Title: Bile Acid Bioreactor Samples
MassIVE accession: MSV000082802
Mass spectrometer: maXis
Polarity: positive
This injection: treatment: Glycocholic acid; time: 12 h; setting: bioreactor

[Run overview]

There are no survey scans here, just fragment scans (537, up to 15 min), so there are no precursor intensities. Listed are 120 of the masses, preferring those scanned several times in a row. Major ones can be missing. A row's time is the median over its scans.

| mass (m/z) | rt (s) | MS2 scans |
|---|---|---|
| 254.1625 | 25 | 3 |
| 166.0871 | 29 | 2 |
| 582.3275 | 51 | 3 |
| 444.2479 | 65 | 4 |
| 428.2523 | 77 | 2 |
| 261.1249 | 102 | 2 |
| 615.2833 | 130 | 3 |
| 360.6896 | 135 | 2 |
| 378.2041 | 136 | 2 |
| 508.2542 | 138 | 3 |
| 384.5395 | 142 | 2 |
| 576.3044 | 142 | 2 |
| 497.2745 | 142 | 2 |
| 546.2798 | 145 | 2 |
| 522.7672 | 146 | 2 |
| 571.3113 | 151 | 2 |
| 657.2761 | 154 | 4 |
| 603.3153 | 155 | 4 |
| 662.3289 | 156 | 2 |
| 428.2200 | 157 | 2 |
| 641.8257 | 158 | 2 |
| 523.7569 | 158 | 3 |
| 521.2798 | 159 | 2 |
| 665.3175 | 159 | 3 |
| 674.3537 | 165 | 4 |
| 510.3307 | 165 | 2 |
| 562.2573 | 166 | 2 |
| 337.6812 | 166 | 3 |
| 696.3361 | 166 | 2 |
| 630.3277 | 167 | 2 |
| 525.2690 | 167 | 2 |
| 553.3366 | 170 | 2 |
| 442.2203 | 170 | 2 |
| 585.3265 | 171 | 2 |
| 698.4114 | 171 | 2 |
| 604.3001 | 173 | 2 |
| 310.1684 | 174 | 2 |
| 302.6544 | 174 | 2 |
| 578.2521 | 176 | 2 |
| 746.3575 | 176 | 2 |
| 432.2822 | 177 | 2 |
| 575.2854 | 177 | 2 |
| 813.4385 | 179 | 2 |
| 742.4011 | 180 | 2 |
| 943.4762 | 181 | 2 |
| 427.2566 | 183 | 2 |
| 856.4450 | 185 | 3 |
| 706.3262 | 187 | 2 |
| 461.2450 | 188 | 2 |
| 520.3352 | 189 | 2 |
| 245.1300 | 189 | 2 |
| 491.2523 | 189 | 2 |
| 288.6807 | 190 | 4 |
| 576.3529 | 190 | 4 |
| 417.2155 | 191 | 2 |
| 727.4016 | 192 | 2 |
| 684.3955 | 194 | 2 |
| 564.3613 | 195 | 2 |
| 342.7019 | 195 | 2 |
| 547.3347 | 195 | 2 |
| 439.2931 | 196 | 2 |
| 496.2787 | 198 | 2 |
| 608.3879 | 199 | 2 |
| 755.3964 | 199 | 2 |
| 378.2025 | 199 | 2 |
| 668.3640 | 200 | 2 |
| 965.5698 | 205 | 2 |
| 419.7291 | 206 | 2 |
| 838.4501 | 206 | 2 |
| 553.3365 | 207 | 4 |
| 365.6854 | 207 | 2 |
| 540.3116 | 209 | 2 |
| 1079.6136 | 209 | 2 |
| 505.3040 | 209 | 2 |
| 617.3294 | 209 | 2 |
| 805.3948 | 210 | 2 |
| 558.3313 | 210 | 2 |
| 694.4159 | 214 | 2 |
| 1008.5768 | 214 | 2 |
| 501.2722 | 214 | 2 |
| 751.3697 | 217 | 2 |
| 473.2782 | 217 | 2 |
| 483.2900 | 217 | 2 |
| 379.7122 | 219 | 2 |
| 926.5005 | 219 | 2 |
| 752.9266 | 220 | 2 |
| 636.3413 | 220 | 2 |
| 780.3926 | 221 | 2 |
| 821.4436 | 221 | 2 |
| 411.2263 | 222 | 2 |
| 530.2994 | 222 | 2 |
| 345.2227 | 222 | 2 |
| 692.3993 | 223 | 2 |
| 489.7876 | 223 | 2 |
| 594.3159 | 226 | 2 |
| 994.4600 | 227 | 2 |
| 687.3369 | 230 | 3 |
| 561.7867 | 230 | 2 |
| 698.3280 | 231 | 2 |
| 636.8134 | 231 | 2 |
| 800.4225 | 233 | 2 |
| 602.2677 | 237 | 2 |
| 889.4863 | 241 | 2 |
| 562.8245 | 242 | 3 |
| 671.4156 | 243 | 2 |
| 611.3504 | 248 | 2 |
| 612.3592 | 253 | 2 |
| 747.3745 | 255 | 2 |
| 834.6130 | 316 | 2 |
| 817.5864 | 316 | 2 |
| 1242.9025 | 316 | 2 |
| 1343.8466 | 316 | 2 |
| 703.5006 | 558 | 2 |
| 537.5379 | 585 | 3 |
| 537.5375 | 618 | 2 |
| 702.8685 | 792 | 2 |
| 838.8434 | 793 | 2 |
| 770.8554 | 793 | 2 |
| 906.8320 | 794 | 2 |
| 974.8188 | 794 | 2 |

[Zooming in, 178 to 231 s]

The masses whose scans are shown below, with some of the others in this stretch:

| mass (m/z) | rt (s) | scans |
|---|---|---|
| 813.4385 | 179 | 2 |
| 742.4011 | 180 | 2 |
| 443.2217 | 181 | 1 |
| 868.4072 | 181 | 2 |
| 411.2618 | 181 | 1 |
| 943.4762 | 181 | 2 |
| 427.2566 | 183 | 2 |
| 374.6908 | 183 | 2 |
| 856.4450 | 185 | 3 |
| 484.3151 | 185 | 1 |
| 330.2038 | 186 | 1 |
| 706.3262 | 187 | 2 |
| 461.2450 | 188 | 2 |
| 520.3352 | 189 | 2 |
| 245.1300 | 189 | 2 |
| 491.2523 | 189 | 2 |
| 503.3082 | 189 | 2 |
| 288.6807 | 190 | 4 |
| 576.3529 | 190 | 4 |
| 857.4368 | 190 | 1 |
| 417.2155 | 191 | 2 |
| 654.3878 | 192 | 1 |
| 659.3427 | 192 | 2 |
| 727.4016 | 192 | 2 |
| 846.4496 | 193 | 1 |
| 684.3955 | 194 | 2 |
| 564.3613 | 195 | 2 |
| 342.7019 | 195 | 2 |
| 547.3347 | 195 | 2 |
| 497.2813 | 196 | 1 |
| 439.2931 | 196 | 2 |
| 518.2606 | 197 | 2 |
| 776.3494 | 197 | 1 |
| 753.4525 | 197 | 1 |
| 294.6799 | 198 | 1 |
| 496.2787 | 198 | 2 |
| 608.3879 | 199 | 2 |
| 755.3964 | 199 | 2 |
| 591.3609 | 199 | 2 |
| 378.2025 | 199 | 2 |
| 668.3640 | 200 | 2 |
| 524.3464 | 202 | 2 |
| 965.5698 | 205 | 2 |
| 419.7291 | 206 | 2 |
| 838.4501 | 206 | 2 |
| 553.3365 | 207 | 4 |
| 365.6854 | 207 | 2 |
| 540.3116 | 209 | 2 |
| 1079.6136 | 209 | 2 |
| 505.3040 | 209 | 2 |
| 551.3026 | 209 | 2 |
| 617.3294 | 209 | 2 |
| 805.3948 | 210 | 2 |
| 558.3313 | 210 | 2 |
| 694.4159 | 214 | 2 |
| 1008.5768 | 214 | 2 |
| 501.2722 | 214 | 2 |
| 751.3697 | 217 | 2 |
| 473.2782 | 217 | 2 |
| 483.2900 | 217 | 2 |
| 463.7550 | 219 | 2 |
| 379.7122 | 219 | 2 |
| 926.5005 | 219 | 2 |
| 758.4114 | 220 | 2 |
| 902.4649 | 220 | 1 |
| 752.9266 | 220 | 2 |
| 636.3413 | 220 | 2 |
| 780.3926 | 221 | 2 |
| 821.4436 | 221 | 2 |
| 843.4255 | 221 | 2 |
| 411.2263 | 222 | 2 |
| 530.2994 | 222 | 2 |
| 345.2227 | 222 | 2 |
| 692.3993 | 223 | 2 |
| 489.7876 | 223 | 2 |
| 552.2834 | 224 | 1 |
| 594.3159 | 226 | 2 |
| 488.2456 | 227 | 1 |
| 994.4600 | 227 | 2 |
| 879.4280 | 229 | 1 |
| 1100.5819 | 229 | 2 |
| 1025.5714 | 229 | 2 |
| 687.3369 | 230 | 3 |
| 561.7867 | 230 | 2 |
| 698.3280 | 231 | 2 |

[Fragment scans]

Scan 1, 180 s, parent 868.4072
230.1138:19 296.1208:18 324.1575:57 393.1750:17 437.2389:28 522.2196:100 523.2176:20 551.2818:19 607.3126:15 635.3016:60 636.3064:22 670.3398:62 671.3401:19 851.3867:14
Ion formula probably C37H58N9O15+.
Peaks:
  851.3867 C37H55N8O15+ (loss of NH3)

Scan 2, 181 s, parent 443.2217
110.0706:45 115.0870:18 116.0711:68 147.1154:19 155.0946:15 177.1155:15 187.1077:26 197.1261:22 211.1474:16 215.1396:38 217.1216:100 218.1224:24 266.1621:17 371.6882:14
Fragments with one fitting formula: 116.0711 C5H10NO2+, 115.0870 C5H11N2O+. No confident formula. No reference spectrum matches.

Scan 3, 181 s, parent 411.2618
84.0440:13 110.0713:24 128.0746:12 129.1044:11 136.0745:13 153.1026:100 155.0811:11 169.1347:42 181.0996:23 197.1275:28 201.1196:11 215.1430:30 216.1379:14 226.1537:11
Ion formula probably C20H35N4O5+. A better scan would help confirm this.
Peaks:
  226.1537 C11H20N3O2+ (loss of C9H15NO3)
  216.1379 C14H18NO+ (loss of C6H17N3O4)
  215.1430 C15H19O+ (loss of C5H16N4O4)
  197.1275 C10H17N2O2+
  181.0996 C14H13+
  169.1347 C9H17N2O+
  155.0811 C7H11N2O2+
  153.1026 C8H13N2O+
  110.0713 C5H8N3+
  84.0440 C4H6NO+

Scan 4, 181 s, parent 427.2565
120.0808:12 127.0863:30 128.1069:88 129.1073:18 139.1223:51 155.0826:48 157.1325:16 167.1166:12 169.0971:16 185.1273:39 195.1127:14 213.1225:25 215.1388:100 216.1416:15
Ion C20H35N4O6+, likely [M+H]+ of C20H34N4O6; structure open. A better scan would help confirm this.
Peaks:
  215.1388 C10H19N2O3+
  213.1225 C10H17N2O3+
  195.1127 C10H15N2O2+
  185.1273 C9H17N2O2+
  169.0971 C8H13N2O2+
  167.1166 C9H15N2O+
  157.1325 C8H17N2O+
  155.0826 C7H11N2O2+
  139.1223 C8H15N2+
  128.1069 C7H14NO+
  127.0863 C6H11N2O+
  120.0808 C8H10N+

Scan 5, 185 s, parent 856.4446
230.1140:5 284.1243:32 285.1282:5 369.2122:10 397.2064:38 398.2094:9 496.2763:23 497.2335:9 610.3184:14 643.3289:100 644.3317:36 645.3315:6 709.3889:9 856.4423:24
Ion C37H62N9O14+, likely [M+H]+ of C37H61N9O14; structure open. Likely class: Carboxylic acids and derivatives.
Structure candidates for C37H61N9O14 [M+H]+, most likely first:
  CCC(C)C(NC(=O)C(CCC(=O)O)NC(=O)CNC(=O)C1CCCN1C(=O)C(NC(=O)C(N)CC(N)=O)C(C)C)C(=O)NC(C(=O)NC(CCC(=O)O)C(=O)O)C(C)C (in silico), p=7%
  CC(C)CC(NC(=O)C(CCC(=O)O)NC(=O)CNC(=O)C1CCCN1C(=O)C(NC(=O)C(N)CC(N)=O)C(C)C)C(=O)NC(C(=O)NC(CCC(=O)O)C(=O)O)C(C)C (in silico), p=4%
  other, p=89%

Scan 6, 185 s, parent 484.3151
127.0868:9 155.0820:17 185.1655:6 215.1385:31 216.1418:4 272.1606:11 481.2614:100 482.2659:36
Ion C23H42N5O6+, likely [M+H]+ of C23H41N5O6; structure open. Much of the strong signal is not assigned to this ion.

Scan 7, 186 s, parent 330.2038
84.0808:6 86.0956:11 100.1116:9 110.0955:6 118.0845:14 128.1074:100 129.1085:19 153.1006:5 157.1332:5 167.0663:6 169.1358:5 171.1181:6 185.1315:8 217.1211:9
Fragments with one fitting formula: 118.0845 C5H12NO2+, 100.1116 C6H14N+, 86.0956 C5H12N+, 84.0808 C5H10N+. No confident formula. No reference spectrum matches.

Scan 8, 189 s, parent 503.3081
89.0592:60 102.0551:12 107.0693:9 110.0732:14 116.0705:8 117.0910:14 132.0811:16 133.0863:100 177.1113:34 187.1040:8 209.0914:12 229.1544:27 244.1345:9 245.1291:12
[M+H]+ of C22H46O12, probably undecaethylene glycol, OCCOCCOCCOCCOCCOCCOCCOCCOCCOCCOCCO. Likely class: Organooxygen compounds.
Structure candidates for C22H46O12 [M+H]+, most likely first:
  undecaethylene glycol, OCCOCCOCCOCCOCCOCCOCCOCCOCCOCCOCCO, p=85%
  other, p=15%
Peaks:
  177.1113 C8H17O4+ (*CCOCCOCCOCCO)
  133.0863 C6H13O3+ (*CCOCCOCCO)
  117.0910 C6H13O2+
  107.0693 C4H11O3+ (*OCCOCCO)
  89.0592 C4H9O2+ (*CCOCCO)

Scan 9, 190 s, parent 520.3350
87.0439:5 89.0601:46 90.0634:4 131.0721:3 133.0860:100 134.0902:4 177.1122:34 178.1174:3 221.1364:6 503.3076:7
Comes out with scan 8, and together they fit one molecule, C22H46O12, as [M+H]+ there and [M+NH4]+ here. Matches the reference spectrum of undecaethylene glycol. Formula C22H46O12, ion [M+NH4]+, structure OCCOCCOCCOCCOCCOCCOCCOCCOCCOCCOCCO. Belongs to Organic oxygen compounds / Organooxygen compounds.
Peaks:
  503.3076 C22H47O12+ (loss of NH3)
  221.1364 C10H21O5+ (*CCOCCOCCOCCOCCO)
  177.1122 C8H17O4+ (*CCOCCOCCOCCO)
  133.0860 C6H13O3+ (*CCOCCOCCO)
  131.0721 C6H11O3+
  89.0601 C4H9O2+ (*CCOCCO)
  87.0439 C4H7O2+

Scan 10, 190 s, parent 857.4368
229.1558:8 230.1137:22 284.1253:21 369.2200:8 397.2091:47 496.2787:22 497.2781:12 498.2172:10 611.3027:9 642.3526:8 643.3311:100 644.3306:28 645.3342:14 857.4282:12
Ion formula probably C37H62N9O14+. The selected precursor is its M+1 isotope peak.

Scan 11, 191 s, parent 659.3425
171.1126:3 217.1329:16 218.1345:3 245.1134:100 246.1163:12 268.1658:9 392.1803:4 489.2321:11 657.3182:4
[M+H]+ of C32H46N6O9; probably CC(NC(=O)C(N)C(C)C)C(=O)N1CCCC1C(=O)NC(Cc1ccccc1)C(=O)N1CCCC1C(=O)NC(CCC(=O)O)C(=O)O or a near isomer. Likely class: Carboxylic acids and derivatives.
Peaks:
  268.1658 C13H22N3O3+
  217.1329 C13H17N2O+

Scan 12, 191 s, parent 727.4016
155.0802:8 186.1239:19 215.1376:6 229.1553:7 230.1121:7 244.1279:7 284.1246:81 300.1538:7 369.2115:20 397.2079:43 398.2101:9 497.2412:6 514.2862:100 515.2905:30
Ion formula probably C32H55N8O11+.
Peaks:
  229.1553 C11H21N2O3+
  186.1239 C8H16N3O2+

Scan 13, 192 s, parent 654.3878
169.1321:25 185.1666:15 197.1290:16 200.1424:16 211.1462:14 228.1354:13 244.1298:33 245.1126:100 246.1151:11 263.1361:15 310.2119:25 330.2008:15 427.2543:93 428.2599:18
Ion formula probably C31H53N6O9+. The selected precursor is its M+1 isotope peak.

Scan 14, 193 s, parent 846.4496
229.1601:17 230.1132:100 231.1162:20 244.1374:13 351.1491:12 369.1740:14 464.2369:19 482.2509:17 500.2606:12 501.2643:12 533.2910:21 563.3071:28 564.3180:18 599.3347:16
No confident formula. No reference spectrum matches.

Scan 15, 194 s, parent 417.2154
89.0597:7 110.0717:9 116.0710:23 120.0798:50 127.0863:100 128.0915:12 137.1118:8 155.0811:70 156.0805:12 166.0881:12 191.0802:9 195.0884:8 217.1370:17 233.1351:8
Ion C21H29N4O5+, likely [M+H]+ of C21H28N4O5; structure open. A better scan would help confirm this.
Structure candidates for C21H28N4O5 [M+H]+, most likely first:
  NCC(=O)N1CCCC1C(=O)NC(Cc1ccccc1)C(=O)N1CCCC1C(=O)O (in silico), p=15%
  other, p=85%
Peaks:
  233.1351 C18H17+ (loss of C3H12N4O5)
  195.0884 C8H11N4O2+
  191.0802 C10H11N2O2+
  166.0881 C9H12NO2+
  156.0805 C11H10N+
  155.0811 C7H11N2O2+
  127.0863 C6H11N2O+
  120.0798 C8H10N+
  116.0710 C5H10NO2+
  110.0717 C5H8N3+

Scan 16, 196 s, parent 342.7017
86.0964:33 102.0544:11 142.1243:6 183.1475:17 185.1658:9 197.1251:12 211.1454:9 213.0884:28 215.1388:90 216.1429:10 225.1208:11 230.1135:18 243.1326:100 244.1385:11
Fragments with one fitting formula: 142.1243 C8H16NO+, 102.0544 C4H8NO2+, 86.0964 C5H12N+. Possible markers: 86.0964 (leucine or isoleucine immonium). No confident formula. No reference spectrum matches.

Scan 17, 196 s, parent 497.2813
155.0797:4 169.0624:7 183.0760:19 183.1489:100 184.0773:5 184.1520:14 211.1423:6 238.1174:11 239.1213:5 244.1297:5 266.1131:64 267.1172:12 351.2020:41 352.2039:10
Ion C23H38N5O7+, likely [M+H]+ of C23H37N5O7; structure open. Likely class: Polypeptides. The selected precursor is its M+1 isotope peak.

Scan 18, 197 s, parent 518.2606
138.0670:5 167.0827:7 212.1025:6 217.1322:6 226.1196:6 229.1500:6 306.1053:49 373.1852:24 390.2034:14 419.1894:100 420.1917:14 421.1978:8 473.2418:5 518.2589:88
Ion C23H37N5NaO7+, likely [M+Na]+ of C23H37N5O7; structure open.
Peaks:
  518.2589 C23H37N5NaO7+ precursor
  473.2418 C22H34N4NaO6+ (loss of CH3NO)
  229.1500 C9H22N2NaO3+
  138.0670 C6H8N3O+

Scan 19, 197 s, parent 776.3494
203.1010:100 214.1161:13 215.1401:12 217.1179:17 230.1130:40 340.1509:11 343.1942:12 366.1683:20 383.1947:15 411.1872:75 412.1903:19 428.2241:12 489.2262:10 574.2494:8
Ion C35H50N7O13+, likely [M+H]+ of C35H49N7O13; structure open. A better scan would help confirm this.
Peaks:
  215.1401 C10H19N2O3+

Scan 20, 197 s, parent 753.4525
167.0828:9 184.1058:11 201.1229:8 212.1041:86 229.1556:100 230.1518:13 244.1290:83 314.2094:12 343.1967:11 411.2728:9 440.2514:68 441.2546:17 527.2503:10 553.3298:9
Ion C35H61N8O10+, likely [M+H]+ of C35H60N8O10; structure open.
Peaks:
  527.2503 C22H35N6O9+
  229.1556 C11H21N2O3+
  212.1041 C9H14N3O3+
  167.0828 C8H11N2O2+

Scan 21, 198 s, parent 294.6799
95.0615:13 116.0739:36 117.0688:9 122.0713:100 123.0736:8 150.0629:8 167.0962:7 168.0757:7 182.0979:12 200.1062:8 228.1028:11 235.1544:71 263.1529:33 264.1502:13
No confident formula. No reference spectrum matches.

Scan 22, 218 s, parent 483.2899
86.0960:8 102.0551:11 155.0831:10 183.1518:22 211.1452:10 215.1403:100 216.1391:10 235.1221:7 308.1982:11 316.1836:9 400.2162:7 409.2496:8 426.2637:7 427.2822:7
Fragments with one fitting formula: 102.0551 C4H8NO2+, 86.0960 C5H12N+. Formula candidates: C28H39N2O5+ 0.11. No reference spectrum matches.

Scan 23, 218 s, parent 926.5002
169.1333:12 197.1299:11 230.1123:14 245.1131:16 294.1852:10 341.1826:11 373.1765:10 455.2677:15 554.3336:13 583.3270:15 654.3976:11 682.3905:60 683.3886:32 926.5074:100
Ion C45H68N9O12+, likely [M+H]+ of C45H67N9O12; structure open. A better scan would help confirm this.
Peaks:
  926.5074 C45H68N9O12+ precursor
  197.1299 C10H17N2O2+
  169.1333 C9H17N2O+

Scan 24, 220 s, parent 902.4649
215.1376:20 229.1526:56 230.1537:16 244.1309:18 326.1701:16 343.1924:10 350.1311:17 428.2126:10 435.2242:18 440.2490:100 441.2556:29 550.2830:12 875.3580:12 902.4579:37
Ion C42H64N9O13+, likely [M+H]+ of C42H63N9O13; structure open. A better scan would help confirm this.
Structure candidates for C42H63N9O13 [M+H]+, most likely first:
  CCC(C)C(NC(=O)C1CCCN1C(=O)C(CC(N)=O)NC(=O)C1CCCN1C(=O)C(NC(=O)C(CC(=O)O)NC(=O)C(CO)NC(=O)C(N)Cc1ccccc1)C(C)CC)C(=O)O, p=22%
  other, p=78%

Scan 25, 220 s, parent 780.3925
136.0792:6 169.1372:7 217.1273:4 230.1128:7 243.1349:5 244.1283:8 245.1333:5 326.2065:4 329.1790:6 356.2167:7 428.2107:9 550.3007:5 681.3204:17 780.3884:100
Ion C37H55N7NaO10+, likely [M+Na]+ of C37H55N7O10; structure open. Another ion of the same compound would help confirm this.

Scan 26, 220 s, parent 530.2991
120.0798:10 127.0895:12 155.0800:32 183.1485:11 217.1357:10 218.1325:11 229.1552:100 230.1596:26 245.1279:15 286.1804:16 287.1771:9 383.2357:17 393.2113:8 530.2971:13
Ion C27H40N5O6+, likely [M+H]+ of C27H39N5O6; structure open. Likely class: Polypeptides. A better scan would help confirm this.
Structure candidates for C27H39N5O6 [M+H]+, most likely first:
  CCC(C)C(NC(=O)C1CCCN1C(=O)C(Cc1ccccc1)NC(=O)C1CCCN1C(=O)CN)C(=O)O, p=44%
  CC(C)CC(NC(=O)C1CCCN1C(=O)C(Cc1ccccc1)NC(=O)C1CCCN1C(=O)CN)C(=O)O, p=19%
  other, p=37%
Peaks:
  530.2971 C27H40N5O6+ precursor
  393.2113 C19H29N4O5+ (loss of C8H11NO)
  286.1804 C18H24NO2+
  245.1279 C14H17N2O2+
  229.1552 C11H21N2O3+
  217.1357 C13H17N2O+
  183.1485 C10H19N2O+
  120.0798 C8H10N+

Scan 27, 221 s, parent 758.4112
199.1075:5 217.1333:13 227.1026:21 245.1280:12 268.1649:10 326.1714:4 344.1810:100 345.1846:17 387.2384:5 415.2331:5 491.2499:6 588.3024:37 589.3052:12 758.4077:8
Appears at about the same time as scan 25, and together they fit one molecule, C37H55N7O10, as [M+Na]+ there and [M+H]+ here. The ion is then C37H56N7O10+.
Structure candidates for C37H55N7O10 [M+H]+, most likely first:
  CC(NC(=O)C(N)C(C)C)C(=O)N1CCCC1C(=O)NC(Cc1ccccc1)C(=O)N1CCCC1C(=O)NC(CCC(=O)O)C(=O)NC(C(=O)O)C(C)C (in silico), p=22%
  other, p=78%
Peaks:
  758.4077 C37H56N7O10+ precursor
  268.1649 C13H22N3O3+
  245.1280 C14H17N2O2+
  217.1333 C13H17N2O+
  199.1075 C9H15N2O3+

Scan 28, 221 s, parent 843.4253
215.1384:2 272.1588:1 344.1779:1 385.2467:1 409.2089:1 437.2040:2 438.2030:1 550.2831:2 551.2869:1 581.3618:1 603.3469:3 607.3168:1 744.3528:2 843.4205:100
Ion C38H60N8NaO12+, likely [M+Na]+ of C38H60N8O12; structure open. Another ion of the same compound would help confirm this.

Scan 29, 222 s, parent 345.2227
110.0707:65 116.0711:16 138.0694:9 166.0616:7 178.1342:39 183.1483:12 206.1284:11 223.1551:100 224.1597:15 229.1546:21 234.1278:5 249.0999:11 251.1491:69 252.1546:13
Probably not a sample metabolite as such: magnesium adduct ion, MgC13H34N2O5Na+.

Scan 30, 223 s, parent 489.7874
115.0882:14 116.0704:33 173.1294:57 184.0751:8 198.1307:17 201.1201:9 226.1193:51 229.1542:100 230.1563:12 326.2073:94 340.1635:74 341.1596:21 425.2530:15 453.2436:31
Fragments with one fitting formula: 116.0704 C5H10NO2+, 115.0882 C5H11N2O+. No confident formula. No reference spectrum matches.

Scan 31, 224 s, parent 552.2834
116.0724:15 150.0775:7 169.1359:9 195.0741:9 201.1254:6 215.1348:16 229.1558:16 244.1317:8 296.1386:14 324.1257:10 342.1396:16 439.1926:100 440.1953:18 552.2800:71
Elutes with scan 26, and the two masses fit one molecule, C27H39N5O6, as [M+H]+ there and [M+Na]+ here. So this ion is probably C27H39N5NaO6+.
Structure candidates for C27H39N5O6 [M+Na]+, most likely first:
  CCC(C)C(NC(=O)C1CCCN1C(=O)C(Cc1ccccc1)NC(=O)C1CCCN1C(=O)CN)C(=O)O, p=35%
  CC(C)CC(NC(=O)C1CCCN1C(=O)C(Cc1ccccc1)NC(=O)C1CCCN1C(=O)CN)C(=O)O, p=8%
  other, p=57%
Peaks:
  552.2800 C27H39N5NaO6+ precursor
  116.0724 C5H10NO2+

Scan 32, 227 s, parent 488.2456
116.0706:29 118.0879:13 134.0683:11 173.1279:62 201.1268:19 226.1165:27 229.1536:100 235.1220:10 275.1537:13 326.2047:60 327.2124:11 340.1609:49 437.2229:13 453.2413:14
Fragments with one fitting formula: 118.0879 C5H12NO2+, 116.0706 C5H10NO2+. No confident formula. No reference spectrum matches.

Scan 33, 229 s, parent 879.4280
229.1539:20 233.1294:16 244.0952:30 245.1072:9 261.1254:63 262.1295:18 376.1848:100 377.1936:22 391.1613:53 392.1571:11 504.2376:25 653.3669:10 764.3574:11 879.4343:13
Ion C43H59N8O12+, likely [M+H]+ of C43H58N8O12; structure open.
Peaks:
  879.4343 C43H59N8O12+ precursor
  233.1294 C13H17N2O2+

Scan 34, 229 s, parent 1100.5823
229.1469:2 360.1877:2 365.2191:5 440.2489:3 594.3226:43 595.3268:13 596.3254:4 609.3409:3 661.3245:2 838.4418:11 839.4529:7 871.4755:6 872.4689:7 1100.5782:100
Ion formula C55H78N11O13+; adduct and structure open.

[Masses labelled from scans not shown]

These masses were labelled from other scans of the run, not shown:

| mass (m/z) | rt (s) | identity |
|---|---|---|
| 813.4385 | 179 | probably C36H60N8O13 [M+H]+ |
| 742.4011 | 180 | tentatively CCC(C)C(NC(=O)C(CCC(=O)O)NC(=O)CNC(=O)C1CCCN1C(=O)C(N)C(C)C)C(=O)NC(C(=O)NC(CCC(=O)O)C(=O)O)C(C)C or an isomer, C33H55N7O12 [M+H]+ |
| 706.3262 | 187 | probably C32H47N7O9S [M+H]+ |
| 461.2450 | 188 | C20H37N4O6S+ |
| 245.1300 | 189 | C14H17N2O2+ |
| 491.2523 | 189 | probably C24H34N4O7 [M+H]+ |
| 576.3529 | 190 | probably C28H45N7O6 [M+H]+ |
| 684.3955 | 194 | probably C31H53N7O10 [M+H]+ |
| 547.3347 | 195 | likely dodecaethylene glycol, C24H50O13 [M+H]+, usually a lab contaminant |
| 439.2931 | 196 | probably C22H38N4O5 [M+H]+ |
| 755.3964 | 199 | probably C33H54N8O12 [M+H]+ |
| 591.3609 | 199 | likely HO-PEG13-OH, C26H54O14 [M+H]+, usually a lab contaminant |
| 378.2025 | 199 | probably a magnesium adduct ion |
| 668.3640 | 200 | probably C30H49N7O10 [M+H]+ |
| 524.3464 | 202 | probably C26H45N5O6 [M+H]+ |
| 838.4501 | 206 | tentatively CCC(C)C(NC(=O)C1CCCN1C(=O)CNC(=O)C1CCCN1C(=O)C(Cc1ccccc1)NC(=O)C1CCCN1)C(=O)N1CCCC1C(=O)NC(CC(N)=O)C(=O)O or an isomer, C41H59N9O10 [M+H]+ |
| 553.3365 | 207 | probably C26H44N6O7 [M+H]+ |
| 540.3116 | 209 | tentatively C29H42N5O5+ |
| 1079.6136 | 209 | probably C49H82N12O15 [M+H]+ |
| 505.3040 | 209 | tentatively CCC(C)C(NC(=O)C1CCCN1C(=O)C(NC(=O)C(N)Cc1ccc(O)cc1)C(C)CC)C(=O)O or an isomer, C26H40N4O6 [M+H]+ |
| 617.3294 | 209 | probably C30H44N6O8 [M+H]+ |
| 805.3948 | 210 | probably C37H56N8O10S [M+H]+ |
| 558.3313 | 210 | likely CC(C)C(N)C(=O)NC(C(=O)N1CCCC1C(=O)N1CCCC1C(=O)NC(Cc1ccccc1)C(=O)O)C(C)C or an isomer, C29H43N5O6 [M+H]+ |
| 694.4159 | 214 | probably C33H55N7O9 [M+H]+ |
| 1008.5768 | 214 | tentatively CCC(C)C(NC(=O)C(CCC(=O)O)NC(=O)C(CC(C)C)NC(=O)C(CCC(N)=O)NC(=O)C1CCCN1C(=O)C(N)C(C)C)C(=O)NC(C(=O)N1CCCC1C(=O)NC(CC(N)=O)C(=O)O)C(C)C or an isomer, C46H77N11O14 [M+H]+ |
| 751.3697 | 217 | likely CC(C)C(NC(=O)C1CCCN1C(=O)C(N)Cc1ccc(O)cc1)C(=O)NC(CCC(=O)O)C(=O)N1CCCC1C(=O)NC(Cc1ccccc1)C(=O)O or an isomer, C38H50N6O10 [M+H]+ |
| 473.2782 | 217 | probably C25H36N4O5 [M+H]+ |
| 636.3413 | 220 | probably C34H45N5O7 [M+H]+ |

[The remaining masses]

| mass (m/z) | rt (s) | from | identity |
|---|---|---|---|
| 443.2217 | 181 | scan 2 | unknown |
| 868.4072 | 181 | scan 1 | tentatively C37H58N9O15+ |
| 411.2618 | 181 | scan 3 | tentatively C20H35N4O5+ |
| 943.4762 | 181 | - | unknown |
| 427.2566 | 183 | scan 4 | probably C20H34N4O6 [M+H]+ |
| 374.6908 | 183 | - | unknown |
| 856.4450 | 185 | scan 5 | probably C37H61N9O14 [M+H]+ |
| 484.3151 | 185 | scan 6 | probably C23H41N5O6 [M+H]+ (the spectrum may be mixed) |
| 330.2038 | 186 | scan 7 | unknown |
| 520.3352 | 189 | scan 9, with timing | probably [M+NH4]+ of the molecule that gives 503.3082 (likely undecaethylene glycol), usually a lab contaminant |
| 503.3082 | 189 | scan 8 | likely undecaethylene glycol, C22H46O12 [M+H]+, usually a lab contaminant |
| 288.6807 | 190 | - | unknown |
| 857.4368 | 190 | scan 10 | perhaps an isotope peak of C37H62N9O14+ |
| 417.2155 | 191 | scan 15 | probably C21H28N4O5 [M+H]+ |
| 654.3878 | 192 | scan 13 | perhaps an isotope peak of C31H53N6O9+ |
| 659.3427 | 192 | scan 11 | likely CC(NC(=O)C(N)C(C)C)C(=O)N1CCCC1C(=O)NC(Cc1ccccc1)C(=O)N1CCCC1C(=O)NC(CCC(=O)O)C(=O)O or an isomer, C32H46N6O9 [M+H]+ |
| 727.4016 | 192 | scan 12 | tentatively C32H55N8O11+ |
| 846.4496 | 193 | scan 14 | unknown |
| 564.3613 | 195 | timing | probably [M+NH4]+ of the molecule that gives 547.3347 (likely dodecaethylene glycol), usually a lab contaminant |
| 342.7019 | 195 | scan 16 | unknown |
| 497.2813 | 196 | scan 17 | perhaps an isotope peak of C23H38N5O7+ |
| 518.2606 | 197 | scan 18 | probably C23H37N5O7 [M+Na]+ |
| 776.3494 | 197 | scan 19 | probably C35H49N7O13 [M+H]+ |
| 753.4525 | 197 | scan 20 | probably C35H60N8O10 [M+H]+ |
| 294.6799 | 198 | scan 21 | unknown |
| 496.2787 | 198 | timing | probably [M+H]+ of the molecule that gives 518.2606 (C23H37N5O7) |
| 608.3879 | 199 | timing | probably [M+NH4]+ of the molecule that gives 591.3609 (likely HO-PEG13-OH), usually a lab contaminant |
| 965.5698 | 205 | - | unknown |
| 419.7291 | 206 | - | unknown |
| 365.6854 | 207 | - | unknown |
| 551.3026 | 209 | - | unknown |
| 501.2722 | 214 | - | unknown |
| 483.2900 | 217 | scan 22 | unknown |
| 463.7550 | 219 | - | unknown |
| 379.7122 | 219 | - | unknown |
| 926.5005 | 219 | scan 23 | probably C45H67N9O12 [M+H]+ |
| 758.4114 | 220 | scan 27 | probably C37H55N7O10 [M+H]+ |
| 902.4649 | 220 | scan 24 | probably C42H63N9O13 [M+H]+ |
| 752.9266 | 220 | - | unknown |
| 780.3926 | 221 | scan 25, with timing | probably [M+Na]+ of the molecule that gives 758.4114 (C37H55N7O10) |
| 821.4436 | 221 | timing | probably [M+H]+ of the molecule that gives 843.4255 (C38H60N8O12) |
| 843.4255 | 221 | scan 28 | probably C38H60N8O12 [M+Na]+ |
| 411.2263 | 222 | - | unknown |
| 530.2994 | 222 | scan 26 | probably C27H39N5O6 [M+H]+ |
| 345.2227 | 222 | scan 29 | probably a magnesium adduct ion |
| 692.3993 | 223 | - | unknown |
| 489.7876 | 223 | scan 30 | unknown |
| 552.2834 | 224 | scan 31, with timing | probably [M+Na]+ of the molecule that gives 530.2994 (C27H39N5O6) |
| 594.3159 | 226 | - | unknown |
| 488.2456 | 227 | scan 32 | unknown |
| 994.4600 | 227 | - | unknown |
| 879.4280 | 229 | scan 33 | probably C43H58N8O12 [M+H]+ |
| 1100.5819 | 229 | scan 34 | probably C55H78N11O13+ |
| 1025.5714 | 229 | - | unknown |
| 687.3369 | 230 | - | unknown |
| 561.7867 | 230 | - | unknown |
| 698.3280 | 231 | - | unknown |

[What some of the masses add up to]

- At 189 s, 2 masses probably come from one molecule, likely undecaethylene glycol (C22H46O12), usually a lab contaminant: 503.3082 [M+H]+ and 520.3352 [M+NH4]+.
- At 195 s, 2 masses probably come from one molecule, likely dodecaethylene glycol (C24H50O13), usually a lab contaminant: 547.3347 [M+H]+ and 564.3613 [M+NH4]+.
- At 197 s, 2 masses probably come from one molecule, C23H37N5O7: 518.2606 [M+Na]+ and 496.2787 [M+H]+.
- At 199 s, 2 masses probably come from one molecule, likely HO-PEG13-OH (C26H54O14), usually a lab contaminant: 591.3609 [M+H]+ and 608.3879 [M+NH4]+.
- At 220 s, 2 masses probably come from one molecule, C37H55N7O10: 758.4114 [M+H]+ and 780.3926 [M+Na]+.
- At 221 s, 2 masses probably come from one molecule, C38H60N8O12: 843.4255 [M+Na]+ and 821.4436 [M+H]+.
- At 222 s, 2 masses probably come from one molecule, C27H39N5O6: 530.2994 [M+H]+ and 552.2834 [M+Na]+.